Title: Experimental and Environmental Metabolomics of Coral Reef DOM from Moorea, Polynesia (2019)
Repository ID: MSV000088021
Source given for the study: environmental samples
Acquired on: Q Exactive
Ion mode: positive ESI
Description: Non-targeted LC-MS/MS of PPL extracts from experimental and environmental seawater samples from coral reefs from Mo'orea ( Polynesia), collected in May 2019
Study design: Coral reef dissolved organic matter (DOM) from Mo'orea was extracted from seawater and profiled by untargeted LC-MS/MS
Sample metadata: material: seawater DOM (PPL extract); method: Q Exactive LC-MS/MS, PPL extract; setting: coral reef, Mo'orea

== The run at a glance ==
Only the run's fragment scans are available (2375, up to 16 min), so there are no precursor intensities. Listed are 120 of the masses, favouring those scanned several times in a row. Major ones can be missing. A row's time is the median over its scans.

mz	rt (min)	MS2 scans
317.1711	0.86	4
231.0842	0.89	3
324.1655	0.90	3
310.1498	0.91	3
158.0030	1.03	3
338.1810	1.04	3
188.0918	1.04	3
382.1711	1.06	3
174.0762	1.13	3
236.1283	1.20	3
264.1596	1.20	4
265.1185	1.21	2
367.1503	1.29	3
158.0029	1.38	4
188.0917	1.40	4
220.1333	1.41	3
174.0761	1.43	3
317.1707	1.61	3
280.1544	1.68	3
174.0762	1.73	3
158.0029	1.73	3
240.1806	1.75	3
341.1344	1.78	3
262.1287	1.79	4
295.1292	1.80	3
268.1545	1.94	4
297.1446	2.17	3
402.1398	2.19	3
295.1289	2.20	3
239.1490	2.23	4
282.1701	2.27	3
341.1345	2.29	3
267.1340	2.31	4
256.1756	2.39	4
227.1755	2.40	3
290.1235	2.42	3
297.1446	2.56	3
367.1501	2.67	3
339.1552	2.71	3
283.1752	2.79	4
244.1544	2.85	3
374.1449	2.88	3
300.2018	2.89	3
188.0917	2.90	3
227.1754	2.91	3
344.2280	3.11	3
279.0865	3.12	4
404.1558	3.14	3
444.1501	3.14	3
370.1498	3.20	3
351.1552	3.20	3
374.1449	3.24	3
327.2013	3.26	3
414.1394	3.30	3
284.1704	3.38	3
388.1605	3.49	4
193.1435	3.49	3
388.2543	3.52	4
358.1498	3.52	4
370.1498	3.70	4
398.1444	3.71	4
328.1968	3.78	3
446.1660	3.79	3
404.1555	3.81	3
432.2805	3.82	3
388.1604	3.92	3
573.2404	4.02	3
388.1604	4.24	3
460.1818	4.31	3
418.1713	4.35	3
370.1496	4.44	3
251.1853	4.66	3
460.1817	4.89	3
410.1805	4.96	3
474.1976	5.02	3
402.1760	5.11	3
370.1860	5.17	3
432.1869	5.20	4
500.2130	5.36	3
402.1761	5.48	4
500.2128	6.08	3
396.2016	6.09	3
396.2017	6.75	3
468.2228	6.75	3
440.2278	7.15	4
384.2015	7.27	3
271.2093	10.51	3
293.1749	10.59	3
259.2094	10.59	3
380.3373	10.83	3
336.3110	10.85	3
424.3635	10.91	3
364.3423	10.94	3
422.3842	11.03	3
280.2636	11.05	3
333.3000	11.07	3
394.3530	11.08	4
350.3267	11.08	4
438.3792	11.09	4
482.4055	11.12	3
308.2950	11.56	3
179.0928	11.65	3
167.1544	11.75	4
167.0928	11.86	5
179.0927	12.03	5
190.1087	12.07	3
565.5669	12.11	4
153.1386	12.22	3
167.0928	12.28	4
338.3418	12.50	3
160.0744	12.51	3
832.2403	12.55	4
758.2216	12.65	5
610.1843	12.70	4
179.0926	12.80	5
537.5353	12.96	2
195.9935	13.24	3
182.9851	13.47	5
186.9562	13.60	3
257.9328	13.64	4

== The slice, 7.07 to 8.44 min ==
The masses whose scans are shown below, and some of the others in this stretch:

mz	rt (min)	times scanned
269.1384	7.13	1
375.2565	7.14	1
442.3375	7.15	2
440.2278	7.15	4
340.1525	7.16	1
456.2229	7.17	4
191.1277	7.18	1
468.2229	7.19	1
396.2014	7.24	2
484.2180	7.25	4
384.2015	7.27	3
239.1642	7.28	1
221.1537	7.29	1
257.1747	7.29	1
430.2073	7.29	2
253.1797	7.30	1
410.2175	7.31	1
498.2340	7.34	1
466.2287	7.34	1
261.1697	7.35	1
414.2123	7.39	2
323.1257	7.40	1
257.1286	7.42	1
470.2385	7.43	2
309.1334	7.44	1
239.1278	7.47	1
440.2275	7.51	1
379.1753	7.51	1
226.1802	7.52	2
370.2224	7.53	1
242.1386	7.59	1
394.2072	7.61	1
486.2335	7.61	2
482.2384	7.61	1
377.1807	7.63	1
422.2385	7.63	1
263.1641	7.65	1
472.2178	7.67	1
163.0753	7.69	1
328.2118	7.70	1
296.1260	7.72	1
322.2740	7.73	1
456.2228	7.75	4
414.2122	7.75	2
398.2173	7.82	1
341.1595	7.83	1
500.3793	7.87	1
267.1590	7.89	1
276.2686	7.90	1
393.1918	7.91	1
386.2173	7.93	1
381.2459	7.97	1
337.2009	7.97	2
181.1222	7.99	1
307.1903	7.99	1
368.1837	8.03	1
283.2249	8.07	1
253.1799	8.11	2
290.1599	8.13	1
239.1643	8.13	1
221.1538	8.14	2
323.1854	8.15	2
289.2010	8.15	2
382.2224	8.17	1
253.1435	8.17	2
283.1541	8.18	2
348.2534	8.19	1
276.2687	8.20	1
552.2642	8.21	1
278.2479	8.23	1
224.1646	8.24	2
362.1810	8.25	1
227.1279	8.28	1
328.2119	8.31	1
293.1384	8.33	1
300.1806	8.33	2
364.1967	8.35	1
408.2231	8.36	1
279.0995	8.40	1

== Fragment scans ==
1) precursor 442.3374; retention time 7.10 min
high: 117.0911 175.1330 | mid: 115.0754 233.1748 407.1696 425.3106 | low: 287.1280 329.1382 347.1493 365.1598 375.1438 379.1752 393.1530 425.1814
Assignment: Tentatively PPG (7), CC(O)COC(C)COC(C)COC(C)COC(C)COC(C)COC(C)CO or a related isomer (C21H44O8, [M+NH4]+). This scan alone may not settle the call.
Chance of each structure for C21H44O8 [M+NH4]+: PPG (7), CC(O)COC(C)COC(C)COC(C)COC(C)COC(C)COC(C)CO: 7% | OCCCOCCCOCCCOCCCOCCCOCCCOCCCO: 3% | none of these: 90%
Peak formulas, by exact mass: 115.0754 = C6H11O2+ | 117.0911 = C6H13O2+ | 175.1330 = C9H19O3+ | 233.1748 = C12H25O4+ | 425.3106 = C21H45O8+ (NH3 lost)

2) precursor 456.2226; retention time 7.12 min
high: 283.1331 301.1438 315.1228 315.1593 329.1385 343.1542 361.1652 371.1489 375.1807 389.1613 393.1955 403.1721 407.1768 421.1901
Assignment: Likely formula C22H30O9 ([M+NH4]+, ion C22H34NO9+).
Peak formulas, by exact mass: 315.1593 = C19H23O4+ | 329.1385 = C19H21O5+ | 343.1542 = C20H23O5+ | 361.1652 = C20H25O6+ | 371.1489 = C21H23O6+ | 375.1807 = C21H27O6+

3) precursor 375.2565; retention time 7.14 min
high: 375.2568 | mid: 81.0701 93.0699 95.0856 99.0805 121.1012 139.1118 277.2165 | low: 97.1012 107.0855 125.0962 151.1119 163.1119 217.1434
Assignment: Ranked ion formulas (unconfirmed): C20H39O4S+ 0.57. If right, neutral C20H38O4S, [M+H]+. Under C20H39O4S+: peaks explained: 277.2165 C18H29O2+, 217.1434 C11H21O4+, 163.1119 C11H15O+, 151.1119 C10H15O+, 139.1118 C9H15O+, 125.0962 C8H13O+, 121.1012 C9H13+, 107.0855 C8H11+, 99.0805 C6H11O+, 97.1012 C7H13+, 95.0856 C7H11+, 93.0699 C7H9+, 81.0701 C6H9+.

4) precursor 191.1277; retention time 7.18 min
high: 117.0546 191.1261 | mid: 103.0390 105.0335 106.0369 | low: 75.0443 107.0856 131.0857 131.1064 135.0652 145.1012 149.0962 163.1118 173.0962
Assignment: Ranked ion formulas (unconfirmed): C9H19O4+ 0.85. If right, neutral C9H18O4, [M+H]+. Under C9H19O4+: assigned product ions: 117.0546 C5H9O3+, 103.0390 C4H7O3+.

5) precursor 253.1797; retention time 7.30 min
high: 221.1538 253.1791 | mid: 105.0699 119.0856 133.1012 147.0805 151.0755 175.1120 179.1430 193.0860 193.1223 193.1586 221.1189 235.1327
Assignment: Likely formula C15H24O3 ([M+H]+, ion C15H25O3+).
Peak formulas, by exact mass: 105.0699 = C8H9+ | 119.0856 = C9H11+ | 133.1012 = C10H13+ | 151.0755 = C9H11O2+ | 175.1120 = C12H15O+ | 179.1430 = C12H19O+ (C3H6O2 lost) | 193.1223 = C12H17O2+ (C3H8O lost) | 193.1586 = C13H21O+ (C2H4O2 lost) | 221.1538 = C14H21O2+ (CH4O lost) | 253.1791 = C15H25O3+ precursor

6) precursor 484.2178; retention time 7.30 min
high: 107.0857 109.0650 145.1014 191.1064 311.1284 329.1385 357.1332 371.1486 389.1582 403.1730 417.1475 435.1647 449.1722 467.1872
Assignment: Likely formula C23H30O10 ([M+NH4]+, ion C23H34NO10+).
Peak formulas, by exact mass: 107.0857 = C8H11+ | 109.0650 = C7H9O+ | 145.1014 = C11H13+ | 191.1064 = C12H15O2+ | 357.1332 = C20H21O6+ | 371.1486 = C21H23O6+ | 435.1647 = C22H27O9+

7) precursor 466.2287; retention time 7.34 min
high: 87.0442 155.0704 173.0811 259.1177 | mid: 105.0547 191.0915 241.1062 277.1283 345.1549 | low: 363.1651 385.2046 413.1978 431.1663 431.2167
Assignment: Likely CC(O)CC(=O)OC(C)CC(=O)OC(C)CC(=O)OC(C)CC(=O)OC(C)CC(=O)O (C20H32O11, [M+NH4]+).
Chance of each structure for C20H32O11 [M+NH4]+: CC(O)CC(=O)OC(C)CC(=O)OC(C)CC(=O)OC(C)CC(=O)OC(C)CC(=O)O: 73% | none of these: 27%
Peak formulas, by exact mass: 87.0442 = C4H7O2+ | 105.0547 = C4H9O3+ | 155.0704 = C8H11O3+ | 173.0811 = C8H13O4+ | 191.0915 = C8H15O5+ | 241.1062 = C12H17O5+ | 259.1177 = C12H19O6+ | 277.1283 = C12H21O7+ | 345.1549 = C16H25O8+ | 363.1651 = C16H27O9+

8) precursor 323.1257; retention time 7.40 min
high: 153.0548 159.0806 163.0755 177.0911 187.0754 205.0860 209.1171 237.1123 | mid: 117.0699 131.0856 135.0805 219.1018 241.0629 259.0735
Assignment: Ion formula C18H20NaO4+; adduct and structure open. Another ion of the same compound would help confirm this.
Peak formulas, by exact mass: 117.0699 = C9H9+ | 131.0856 = C10H11+ | 135.0805 = C9H11O+ | 153.0548 = C8H9O3+ | 159.0806 = C11H11O+ | 163.0755 = C10H11O2+ | 177.0911 = C11H13O2+ | 187.0754 = C12H11O2+ | 205.0860 = C12H13O3+ | 209.1171 = C12H17O3+ | 219.1018 = C13H15O3+ | 237.1123 = C13H17O4+ (C5H3Na lost)

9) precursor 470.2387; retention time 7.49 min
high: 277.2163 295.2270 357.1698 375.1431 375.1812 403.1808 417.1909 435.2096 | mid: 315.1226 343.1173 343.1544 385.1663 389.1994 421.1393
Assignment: Likely formula C23H32O9 ([M+NH4]+, ion C23H36NO9+).
Peak formulas, by exact mass: 277.2163 = C18H29O2+ | 295.2270 = C18H31O3+ | 343.1544 = C20H23O5+ | 357.1698 = C21H25O5+ | 375.1431 = C20H23O7+ | 375.1812 = C21H27O6+ | 417.1909 = C23H29O7+ (2 H2O + NH3 lost)

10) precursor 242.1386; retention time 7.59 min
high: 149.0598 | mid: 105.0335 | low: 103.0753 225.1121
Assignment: [M+NH4]+ of C12H16O4; best candidate, uncertain: 2-(2-methoxyethoxy)ethyl benzoate, COCCOCCOC(=O)c1ccccc1.
Chance of each structure for C12H16O4 [M+NH4]+: 2-(2-methoxyethoxy)ethyl benzoate, COCCOCCOC(=O)c1ccccc1: 69% | none of these: 31%
Peak formulas, by exact mass: 105.0335 = C7H5O+ | 149.0598 = C9H9O2+

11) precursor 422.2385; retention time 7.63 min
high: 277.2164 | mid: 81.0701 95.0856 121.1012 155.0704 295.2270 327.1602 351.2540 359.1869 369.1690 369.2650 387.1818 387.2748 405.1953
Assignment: Best ion formula, uncertain: C19H36NO9+. Another ion of the same compound would help confirm this.
Peak formulas, by exact mass: 81.0701 = C6H9+ | 95.0856 = C7H11+ | 121.1012 = C9H13+ | 155.0704 = C8H11O3+ | 277.2164 = C18H29O2+ | 295.2270 = C18H31O3+

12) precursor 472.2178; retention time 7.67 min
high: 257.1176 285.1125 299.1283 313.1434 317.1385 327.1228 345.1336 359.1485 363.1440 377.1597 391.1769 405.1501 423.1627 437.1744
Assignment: Best ion formula, uncertain: C22H34NO10+. Another ion of the same compound would help confirm this.
Peak formulas, by exact mass: 257.1176 = C16H17O3+ | 313.1434 = C19H21O4+ | 327.1228 = C19H19O5+ | 345.1336 = C19H21O6+ | 359.1485 = C20H23O6+ | 363.1440 = C19H23O7+ | 377.1597 = C20H25O7+

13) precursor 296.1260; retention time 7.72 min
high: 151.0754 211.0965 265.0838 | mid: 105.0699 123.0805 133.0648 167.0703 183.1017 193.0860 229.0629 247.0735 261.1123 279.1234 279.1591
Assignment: Mass differences fit CH5N to 265.0838. Ranked ion formulas (unconfirmed): C11H23NO6P+ 0.52. Under C11H23NO6P+: peaks explained: 265.0838 C10H18O6P+, 247.0735 C10H16O5P+, 229.0629 C10H14O4P+, 193.0860 C11H13O3+, 183.1017 C10H15O3+, 167.0703 C9H11O3+, 151.0754 C9H11O2+, 133.0648 C9H9O+, 123.0805 C8H11O+, 105.0699 C8H9+.

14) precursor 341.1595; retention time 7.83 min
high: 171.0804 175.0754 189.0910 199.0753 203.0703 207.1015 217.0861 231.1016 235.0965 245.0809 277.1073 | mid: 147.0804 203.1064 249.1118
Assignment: Ion formula C17H25O7+; adduct and structure open.
Peak formulas, by exact mass: 147.0804 = C10H11O+ | 171.0804 = C12H11O+ | 175.0754 = C11H11O2+ | 189.0910 = C12H13O2+ | 203.1064 = C13H15O2+ | 207.1015 = C12H15O3+ | 231.1016 = C14H15O3+ | 235.0965 = C13H15O4+ | 245.0809 = C14H13O4+ | 249.1118 = C14H17O4+ (C3H8O3 lost) | 277.1073 = C15H17O5+

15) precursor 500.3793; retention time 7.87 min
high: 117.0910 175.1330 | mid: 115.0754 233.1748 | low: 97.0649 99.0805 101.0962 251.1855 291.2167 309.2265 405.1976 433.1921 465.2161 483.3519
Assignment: Likely PPG (8), CC(O)COC(C)COC(C)COC(C)COC(C)COC(C)COC(C)COC(C)CO (C24H50O9, [M+NH4]+). Likely class: Organooxygen compounds.
Chance of each structure for C24H50O9 [M+NH4]+: PPG (8), CC(O)COC(C)COC(C)COC(C)COC(C)COC(C)COC(C)COC(C)CO: 75% | OCCCOCCCOCCCOCCCOCCCOCCCOCCCOCCCO: 5% | CC(O)COC(C)COC(C)COC(C)COCC(C)OCC(C)OCC(C)OCC(C)O: 4% | none of these: 16%
Peak formulas, by exact mass: 115.0754 = C6H11O2+ | 117.0910 = C6H13O2+ | 175.1330 = C9H19O3+ | 233.1748 = C12H25O4+ | 483.3519 = C24H51O9+ (NH3 lost)

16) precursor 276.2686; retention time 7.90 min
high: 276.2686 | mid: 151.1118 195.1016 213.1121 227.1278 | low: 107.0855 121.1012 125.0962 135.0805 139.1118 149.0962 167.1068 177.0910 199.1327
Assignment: Best ion formula, uncertain: C19H34N+. This scan alone may not settle the call.

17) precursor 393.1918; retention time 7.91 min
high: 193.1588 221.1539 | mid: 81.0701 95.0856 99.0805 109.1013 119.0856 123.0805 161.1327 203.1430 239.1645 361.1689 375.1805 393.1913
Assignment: Best ion formula, uncertain: C21H29O7+.
Peak formulas, by exact mass: 81.0701 = C6H9+ | 95.0856 = C7H11+ | 99.0805 = C6H11O+ | 109.1013 = C8H13+ | 119.0856 = C9H11+ | 123.0805 = C8H11O+ | 161.1327 = C12H17+ | 193.1588 = C13H21O+ | 203.1430 = C14H19O+ | 221.1539 = C14H21O2+ | 239.1645 = C14H23O3+ | 375.1805 = C21H27O6+ (H2O lost) | 393.1913 = C21H29O7+ precursor

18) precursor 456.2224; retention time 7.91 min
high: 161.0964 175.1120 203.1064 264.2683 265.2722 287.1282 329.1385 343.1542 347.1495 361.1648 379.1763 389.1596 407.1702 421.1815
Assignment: Likely formula C22H30O9 ([M+NH4]+, ion C22H34NO9+).
Peak formulas, by exact mass: 161.0964 = C11H13O+ | 175.1120 = C12H15O+ | 203.1064 = C13H15O2+ | 329.1385 = C19H21O5+ | 343.1542 = C20H23O5+ | 347.1495 = C19H23O6+ | 361.1648 = C20H25O6+ | 379.1763 = C20H27O7+ (C2H7NO2 lost) | 389.1596 = C21H25O7+ | 407.1702 = C21H27O8+

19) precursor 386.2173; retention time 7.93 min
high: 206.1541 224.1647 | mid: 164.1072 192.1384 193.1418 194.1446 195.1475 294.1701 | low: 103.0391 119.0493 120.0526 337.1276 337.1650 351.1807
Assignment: Likely formula C19H31NO7 ([M+H]+, ion C19H32NO7+). This scan alone may not settle the call.
Peak formulas, by exact mass: 103.0391 = C4H7O3+ | 119.0493 = C8H7O+ | 164.1072 = C10H14NO+ | 192.1384 = C12H18NO+ | 206.1541 = C13H20NO+ | 224.1647 = C13H22NO2+ | 294.1701 = C16H24NO4+ (C3H8O3 lost) | 337.1650 = C18H25O6+ | 351.1807 = C19H27O6+ (H2O + NH3 lost)

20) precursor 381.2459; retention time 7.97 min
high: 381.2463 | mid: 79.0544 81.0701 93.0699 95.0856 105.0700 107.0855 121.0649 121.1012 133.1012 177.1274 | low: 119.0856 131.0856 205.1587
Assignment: Ranked ion formulas (unconfirmed): C22H37O3S+ 0.56. Under C22H37O3S+: assigned ions: 205.1587 C14H21O+, 177.1274 C12H17O+, 133.1012 C10H13+, 131.0856 C10H11+, 121.1012 C9H13+, 121.0649 C8H9O+, 119.0856 C9H11+, 107.0855 C8H11+, 105.0700 C8H9+, 95.0856 C7H11+, 93.0699 C7H9+, 81.0701 C6H9+, 79.0544 C6H7+.

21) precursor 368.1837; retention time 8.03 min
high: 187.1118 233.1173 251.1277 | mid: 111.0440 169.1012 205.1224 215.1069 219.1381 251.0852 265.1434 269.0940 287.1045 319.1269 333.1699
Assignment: Probably not a sample metabolite as such: calcium adduct ion, CaC14H31N3O4Na+.

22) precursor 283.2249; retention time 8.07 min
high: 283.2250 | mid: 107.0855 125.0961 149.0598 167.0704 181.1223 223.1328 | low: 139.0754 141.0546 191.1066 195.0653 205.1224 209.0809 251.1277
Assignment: Low-mass fragments fit 141.0546 C7H9O3+, 139.0754 C8H11O2+, 125.0961 C8H13O+, 107.0855 C8H11+.

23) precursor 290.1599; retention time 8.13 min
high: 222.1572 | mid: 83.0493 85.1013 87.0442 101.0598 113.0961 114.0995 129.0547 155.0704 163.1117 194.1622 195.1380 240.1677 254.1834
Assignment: Likely formula C13H20O6 ([M+NH4]+, ion C13H24NO6+).

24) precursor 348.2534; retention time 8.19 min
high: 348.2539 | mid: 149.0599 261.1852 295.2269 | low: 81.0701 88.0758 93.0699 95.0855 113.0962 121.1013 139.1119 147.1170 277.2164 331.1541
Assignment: Ion formula C21H34NO3+; adduct and structure open.
Peak formulas, by exact mass: 81.0701 = C6H9+ | 88.0758 = C4H10NO+ | 93.0699 = C7H9+ | 95.0855 = C7H11+ | 113.0962 = C7H13O+ | 121.1013 = C9H13+ | 139.1119 = C9H15O+ | 147.1170 = C11H15+ | 149.0599 = C9H9O2+ | 261.1852 = C17H25O2+ (C4H9NO lost) | 277.2164 = C18H29O2+ (C3H5NO lost) | 295.2269 = C18H31O3+ (C3H3N lost) | 348.2539 = C21H34NO3+ precursor

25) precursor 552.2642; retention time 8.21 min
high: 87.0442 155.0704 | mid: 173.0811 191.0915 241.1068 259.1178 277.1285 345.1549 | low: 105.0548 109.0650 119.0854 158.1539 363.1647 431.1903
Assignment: Likely CC(O)CC(=O)OC(C)CC(=O)OC(C)CC(=O)OC(C)CC(=O)OC(C)CC(=O)OC(C)CC(=O)O (C24H38O13, [M+NH4]+).
Chance of each structure for C24H38O13 [M+NH4]+: CC(O)CC(=O)OC(C)CC(=O)OC(C)CC(=O)OC(C)CC(=O)OC(C)CC(=O)OC(C)CC(=O)O: 76% | none of these: 24%
Peak formulas, by exact mass: 87.0442 = C4H7O2+ | 105.0548 = C4H9O3+ | 155.0704 = C8H11O3+ | 173.0811 = C8H13O4+ | 191.0915 = C8H15O5+ | 241.1068 = C12H17O5+ | 259.1178 = C12H19O6+ | 277.1285 = C12H21O7+ | 345.1549 = C16H25O8+ | 363.1647 = C16H27O9+

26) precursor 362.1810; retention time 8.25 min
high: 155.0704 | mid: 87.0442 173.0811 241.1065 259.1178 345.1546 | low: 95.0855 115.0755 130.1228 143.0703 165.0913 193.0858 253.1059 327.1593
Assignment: [M+NH4]+ of C16H24O8; best candidate, uncertain: CC1CC(=O)OC(C)CC(=O)OC(C)CC(=O)OC(C)CC(=O)O1.
Chance of each structure for C16H24O8 [M+NH4]+: CC1CC(=O)OC(C)CC(=O)OC(C)CC(=O)OC(C)CC(=O)O1: 53% | none of these: 47%
Peak formulas, by exact mass: 87.0442 = C4H7O2+ | 155.0704 = C8H11O3+ | 173.0811 = C8H13O4+ | 241.1065 = C12H17O5+ | 259.1178 = C12H19O6+ | 345.1546 = C16H25O8+ (NH3 lost)

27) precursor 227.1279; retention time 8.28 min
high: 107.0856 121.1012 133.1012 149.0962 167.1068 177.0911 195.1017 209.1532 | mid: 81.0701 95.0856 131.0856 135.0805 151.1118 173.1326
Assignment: Likely formula C12H18O4 ([M+H]+, ion C12H19O4+).
Peak formulas, by exact mass: 81.0701 = C6H9+ | 95.0856 = C7H11+ | 107.0856 = C8H11+ | 121.1012 = C9H13+ | 131.0856 = C10H11+ | 133.1012 = C10H13+ (C2H6O4 lost) | 135.0805 = C9H11O+ (C3H8O3 lost) | 149.0962 = C10H13O+ (C2H6O3 lost) | 151.1118 = C10H15O+ (C2H4O3 lost) | 167.1068 = C10H15O2+ (C2H4O2 lost) | 177.0911 = C11H13O2+ | 195.1017 = C11H15O3+ (CH4O lost)

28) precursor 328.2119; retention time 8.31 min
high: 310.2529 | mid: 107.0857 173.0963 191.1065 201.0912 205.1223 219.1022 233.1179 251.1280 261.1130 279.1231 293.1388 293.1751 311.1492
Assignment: Likely formula C17H26O5 ([M+NH4]+, ion C17H30NO5+).

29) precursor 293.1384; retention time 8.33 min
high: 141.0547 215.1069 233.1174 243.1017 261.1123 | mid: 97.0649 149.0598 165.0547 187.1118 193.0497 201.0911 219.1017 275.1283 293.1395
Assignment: Ion formula C16H21O5+; adduct and structure open.
Peak formulas, by exact mass: 97.0649 = C6H9O+ | 141.0547 = C7H9O3+ | 149.0598 = C9H9O2+ | 165.0547 = C9H9O3+ | 187.1118 = C13H15O+ | 193.0497 = C10H9O4+ | 201.0911 = C13H13O2+ (C3H8O3 lost) | 215.1069 = C14H15O2+ (C2H6O3 lost) | 219.1017 = C13H15O3+ (C3H6O2 lost) | 233.1174 = C14H17O3+ (C2H4O2 lost) | 243.1017 = C15H15O3+ | 261.1123 = C15H17O4+ (CH4O lost) | 275.1283 = C16H19O4+ (H2O lost) | 293.1395 = C16H21O5+ precursor

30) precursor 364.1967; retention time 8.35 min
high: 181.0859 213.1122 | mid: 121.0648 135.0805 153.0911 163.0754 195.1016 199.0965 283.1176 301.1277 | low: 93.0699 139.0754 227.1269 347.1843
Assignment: Likely formula C16H26O8 ([M+NH4]+, ion C16H30NO8+).
Peak formulas, by exact mass: 93.0699 = C7H9+ | 121.0648 = C8H9O+ | 135.0805 = C9H11O+ | 139.0754 = C8H11O2+ | 153.0911 = C9H13O2+ | 163.0754 = C10H11O2+ | 181.0859 = C10H13O3+ | 195.1016 = C11H15O3+ | 199.0965 = C10H15O4+ | 213.1122 = C11H17O4+ | 283.1176 = C14H19O6+ | 301.1277 = C14H21O7+

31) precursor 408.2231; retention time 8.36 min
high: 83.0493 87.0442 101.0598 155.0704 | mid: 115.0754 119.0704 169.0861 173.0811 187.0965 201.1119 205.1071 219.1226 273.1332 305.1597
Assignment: Likely formula C18H30O9 ([M+NH4]+, ion C18H34NO9+).
Peak formulas, by exact mass: 83.0493 = C5H7O+ | 87.0442 = C4H7O2+ | 101.0598 = C5H9O2+ | 115.0754 = C6H11O2+ | 119.0704 = C5H11O3+ | 155.0704 = C8H11O3+ | 169.0861 = C9H13O3+ | 173.0811 = C8H13O4+ | 187.0965 = C9H15O4+ | 201.1119 = C10H17O4+ | 205.1071 = C9H17O5+ | 219.1226 = C10H19O5+ | 273.1332 = C13H21O6+ | 305.1597 = C14H25O7+

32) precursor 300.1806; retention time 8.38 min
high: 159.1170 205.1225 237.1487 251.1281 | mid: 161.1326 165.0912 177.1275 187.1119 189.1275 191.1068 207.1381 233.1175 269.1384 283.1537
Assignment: Likely formula C15H22O5 ([M+NH4]+, ion C15H26NO5+).
Peak formulas, by exact mass: 159.1170 = C12H15+ | 161.1326 = C12H17+ | 165.0912 = C10H13O2+ | 177.1275 = C12H17O+ | 187.1119 = C13H15O+ | 189.1275 = C13H17O+ | 191.1068 = C12H15O2+ | 205.1225 = C13H17O2+ | 207.1381 = C13H19O2+ (C2H7NO3 lost) | 233.1175 = C14H17O3+ | 237.1487 = C14H21O3+ (CH5NO2 lost) | 251.1281 = C14H19O4+ | 269.1384 = C14H21O5+ (CH5N lost) | 283.1537 = C15H23O5+ (NH3 lost)

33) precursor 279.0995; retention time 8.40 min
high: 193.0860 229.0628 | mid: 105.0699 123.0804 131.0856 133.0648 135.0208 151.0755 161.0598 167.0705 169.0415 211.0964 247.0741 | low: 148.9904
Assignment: Best ion formula, uncertain: C12H20ClO5+.
Peak formulas, by exact mass: 105.0699 = C8H9+ | 123.0804 = C8H11O+ | 131.0856 = C10H11+ | 133.0648 = C9H9O+ | 135.0208 = C5H8ClO2+ | 151.0755 = C9H11O2+ | 161.0598 = C10H9O2+ | 167.0705 = C9H11O3+ | 169.0415 = C9H10ClO+ | 193.0860 = C11H13O3+ | 211.0964 = C11H15O4+ | 229.0628 = C11H14ClO3+ | 247.0741 = C11H16ClO4+ (CH4O lost)

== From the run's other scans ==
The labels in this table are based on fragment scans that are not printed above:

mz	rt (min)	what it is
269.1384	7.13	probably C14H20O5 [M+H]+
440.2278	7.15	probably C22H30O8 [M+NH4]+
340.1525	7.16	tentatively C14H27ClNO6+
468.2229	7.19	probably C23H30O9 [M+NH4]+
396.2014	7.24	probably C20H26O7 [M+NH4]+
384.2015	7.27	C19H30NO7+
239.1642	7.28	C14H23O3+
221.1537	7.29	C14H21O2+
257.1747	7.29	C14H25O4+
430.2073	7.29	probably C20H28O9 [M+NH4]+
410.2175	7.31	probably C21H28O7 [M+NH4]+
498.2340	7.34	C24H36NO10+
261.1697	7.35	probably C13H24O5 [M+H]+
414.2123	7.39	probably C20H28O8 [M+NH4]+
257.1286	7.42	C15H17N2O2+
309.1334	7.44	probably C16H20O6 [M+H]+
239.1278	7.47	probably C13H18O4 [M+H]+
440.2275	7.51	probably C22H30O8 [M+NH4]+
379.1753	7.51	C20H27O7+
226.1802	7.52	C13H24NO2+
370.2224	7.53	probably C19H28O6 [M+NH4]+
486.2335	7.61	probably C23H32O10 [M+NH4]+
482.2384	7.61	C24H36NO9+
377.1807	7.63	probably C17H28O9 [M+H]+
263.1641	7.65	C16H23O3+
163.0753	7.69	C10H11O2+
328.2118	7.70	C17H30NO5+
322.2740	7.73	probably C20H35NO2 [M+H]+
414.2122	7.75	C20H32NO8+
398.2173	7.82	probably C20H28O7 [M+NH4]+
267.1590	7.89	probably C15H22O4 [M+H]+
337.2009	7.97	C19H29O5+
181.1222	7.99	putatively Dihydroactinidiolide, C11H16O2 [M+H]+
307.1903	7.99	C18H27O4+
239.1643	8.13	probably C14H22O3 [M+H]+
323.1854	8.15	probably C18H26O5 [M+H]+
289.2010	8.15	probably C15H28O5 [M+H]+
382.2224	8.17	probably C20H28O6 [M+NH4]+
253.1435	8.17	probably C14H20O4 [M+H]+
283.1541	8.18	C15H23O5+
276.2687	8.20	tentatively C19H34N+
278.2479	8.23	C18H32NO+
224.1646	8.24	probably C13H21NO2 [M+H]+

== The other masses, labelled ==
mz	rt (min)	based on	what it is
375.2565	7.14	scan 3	unknown
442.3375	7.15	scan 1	tentatively PPG (7) or an isomer, C21H44O8 [M+NH4]+, usually a lab contaminant
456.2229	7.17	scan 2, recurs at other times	probably C22H30O9 [M+NH4]+ (perhaps background, or a peak's tail)
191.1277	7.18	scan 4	unknown
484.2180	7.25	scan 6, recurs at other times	probably C23H30O10 [M+NH4]+ (perhaps background, or a peak's tail)
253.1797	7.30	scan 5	probably C15H24O3 [M+H]+
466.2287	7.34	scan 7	likely CC(O)CC(=O)OC(C)CC(=O)OC(C)CC(=O)OC(C)CC(=O)OC(C)CC(=O)O, C20H32O11 [M+NH4]+
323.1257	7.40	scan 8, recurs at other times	probably C18H20NaO4+ (perhaps background, or a peak's tail)
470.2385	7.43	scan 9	probably C23H32O9 [M+NH4]+
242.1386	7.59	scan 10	tentatively 2-(2-methoxyethoxy)ethyl benzoate, C12H16O4 [M+NH4]+, usually a lab contaminant
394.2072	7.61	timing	probably [M+NH4]+ of the molecule that gives 377.1807 (C17H28O9)
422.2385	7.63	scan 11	tentatively C19H36NO9+
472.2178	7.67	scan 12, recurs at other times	tentatively C22H34NO10+ (perhaps background, or a peak's tail)
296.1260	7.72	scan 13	unknown
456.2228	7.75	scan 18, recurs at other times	probably C22H30O9 [M+NH4]+ (perhaps background, or a peak's tail)
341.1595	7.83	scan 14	C17H25O7+
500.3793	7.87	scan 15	likely PPG (8), C24H50O9 [M+NH4]+, usually a lab contaminant
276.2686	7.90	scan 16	tentatively C19H34N+
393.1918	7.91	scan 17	tentatively C21H29O7+
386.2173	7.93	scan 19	probably C19H31NO7 [M+H]+
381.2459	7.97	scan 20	unknown
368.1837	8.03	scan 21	probably a calcium adduct ion
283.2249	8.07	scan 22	unknown
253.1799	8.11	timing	probably [M+H-2H2O]+ of the molecule that gives 289.2010 (C15H28O5)
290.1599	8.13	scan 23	probably C13H20O6 [M+NH4]+
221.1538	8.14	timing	probably [M+H-H2O]+ of the molecule that gives 239.1643 (C14H22O3)
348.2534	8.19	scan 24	C21H34NO3+
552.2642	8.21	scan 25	likely CC(O)CC(=O)OC(C)CC(=O)OC(C)CC(=O)OC(C)CC(=O)OC(C)CC(=O)OC(C)CC(=O)O, C24H38O13 [M+NH4]+, usually a lab contaminant
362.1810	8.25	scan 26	tentatively CC1CC(=O)OC(C)CC(=O)OC(C)CC(=O)OC(C)CC(=O)O1, C16H24O8 [M+NH4]+
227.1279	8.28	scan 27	probably C12H18O4 [M+H]+
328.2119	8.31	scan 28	probably C17H26O5 [M+NH4]+
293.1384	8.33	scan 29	C16H21O5+
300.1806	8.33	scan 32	probably C15H22O5 [M+NH4]+
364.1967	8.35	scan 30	probably C16H26O8 [M+NH4]+
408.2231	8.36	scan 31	probably C18H30O9 [M+NH4]+
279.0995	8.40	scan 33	tentatively C12H20ClO5+

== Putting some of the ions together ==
- At 7.63 min, 2 masses probably come from one molecule, C17H28O9: 377.1807 [M+H]+ and 394.2072 [M+NH4]+.
- At 8.13 min, 2 masses probably come from one molecule, C14H22O3: 239.1643 [M+H]+ and 221.1538 [M+H-H2O]+.
- At 8.15 min, 2 masses probably come from one molecule, C15H28O5: 289.2010 [M+H]+ and 253.1799 [M+H-2H2O]+.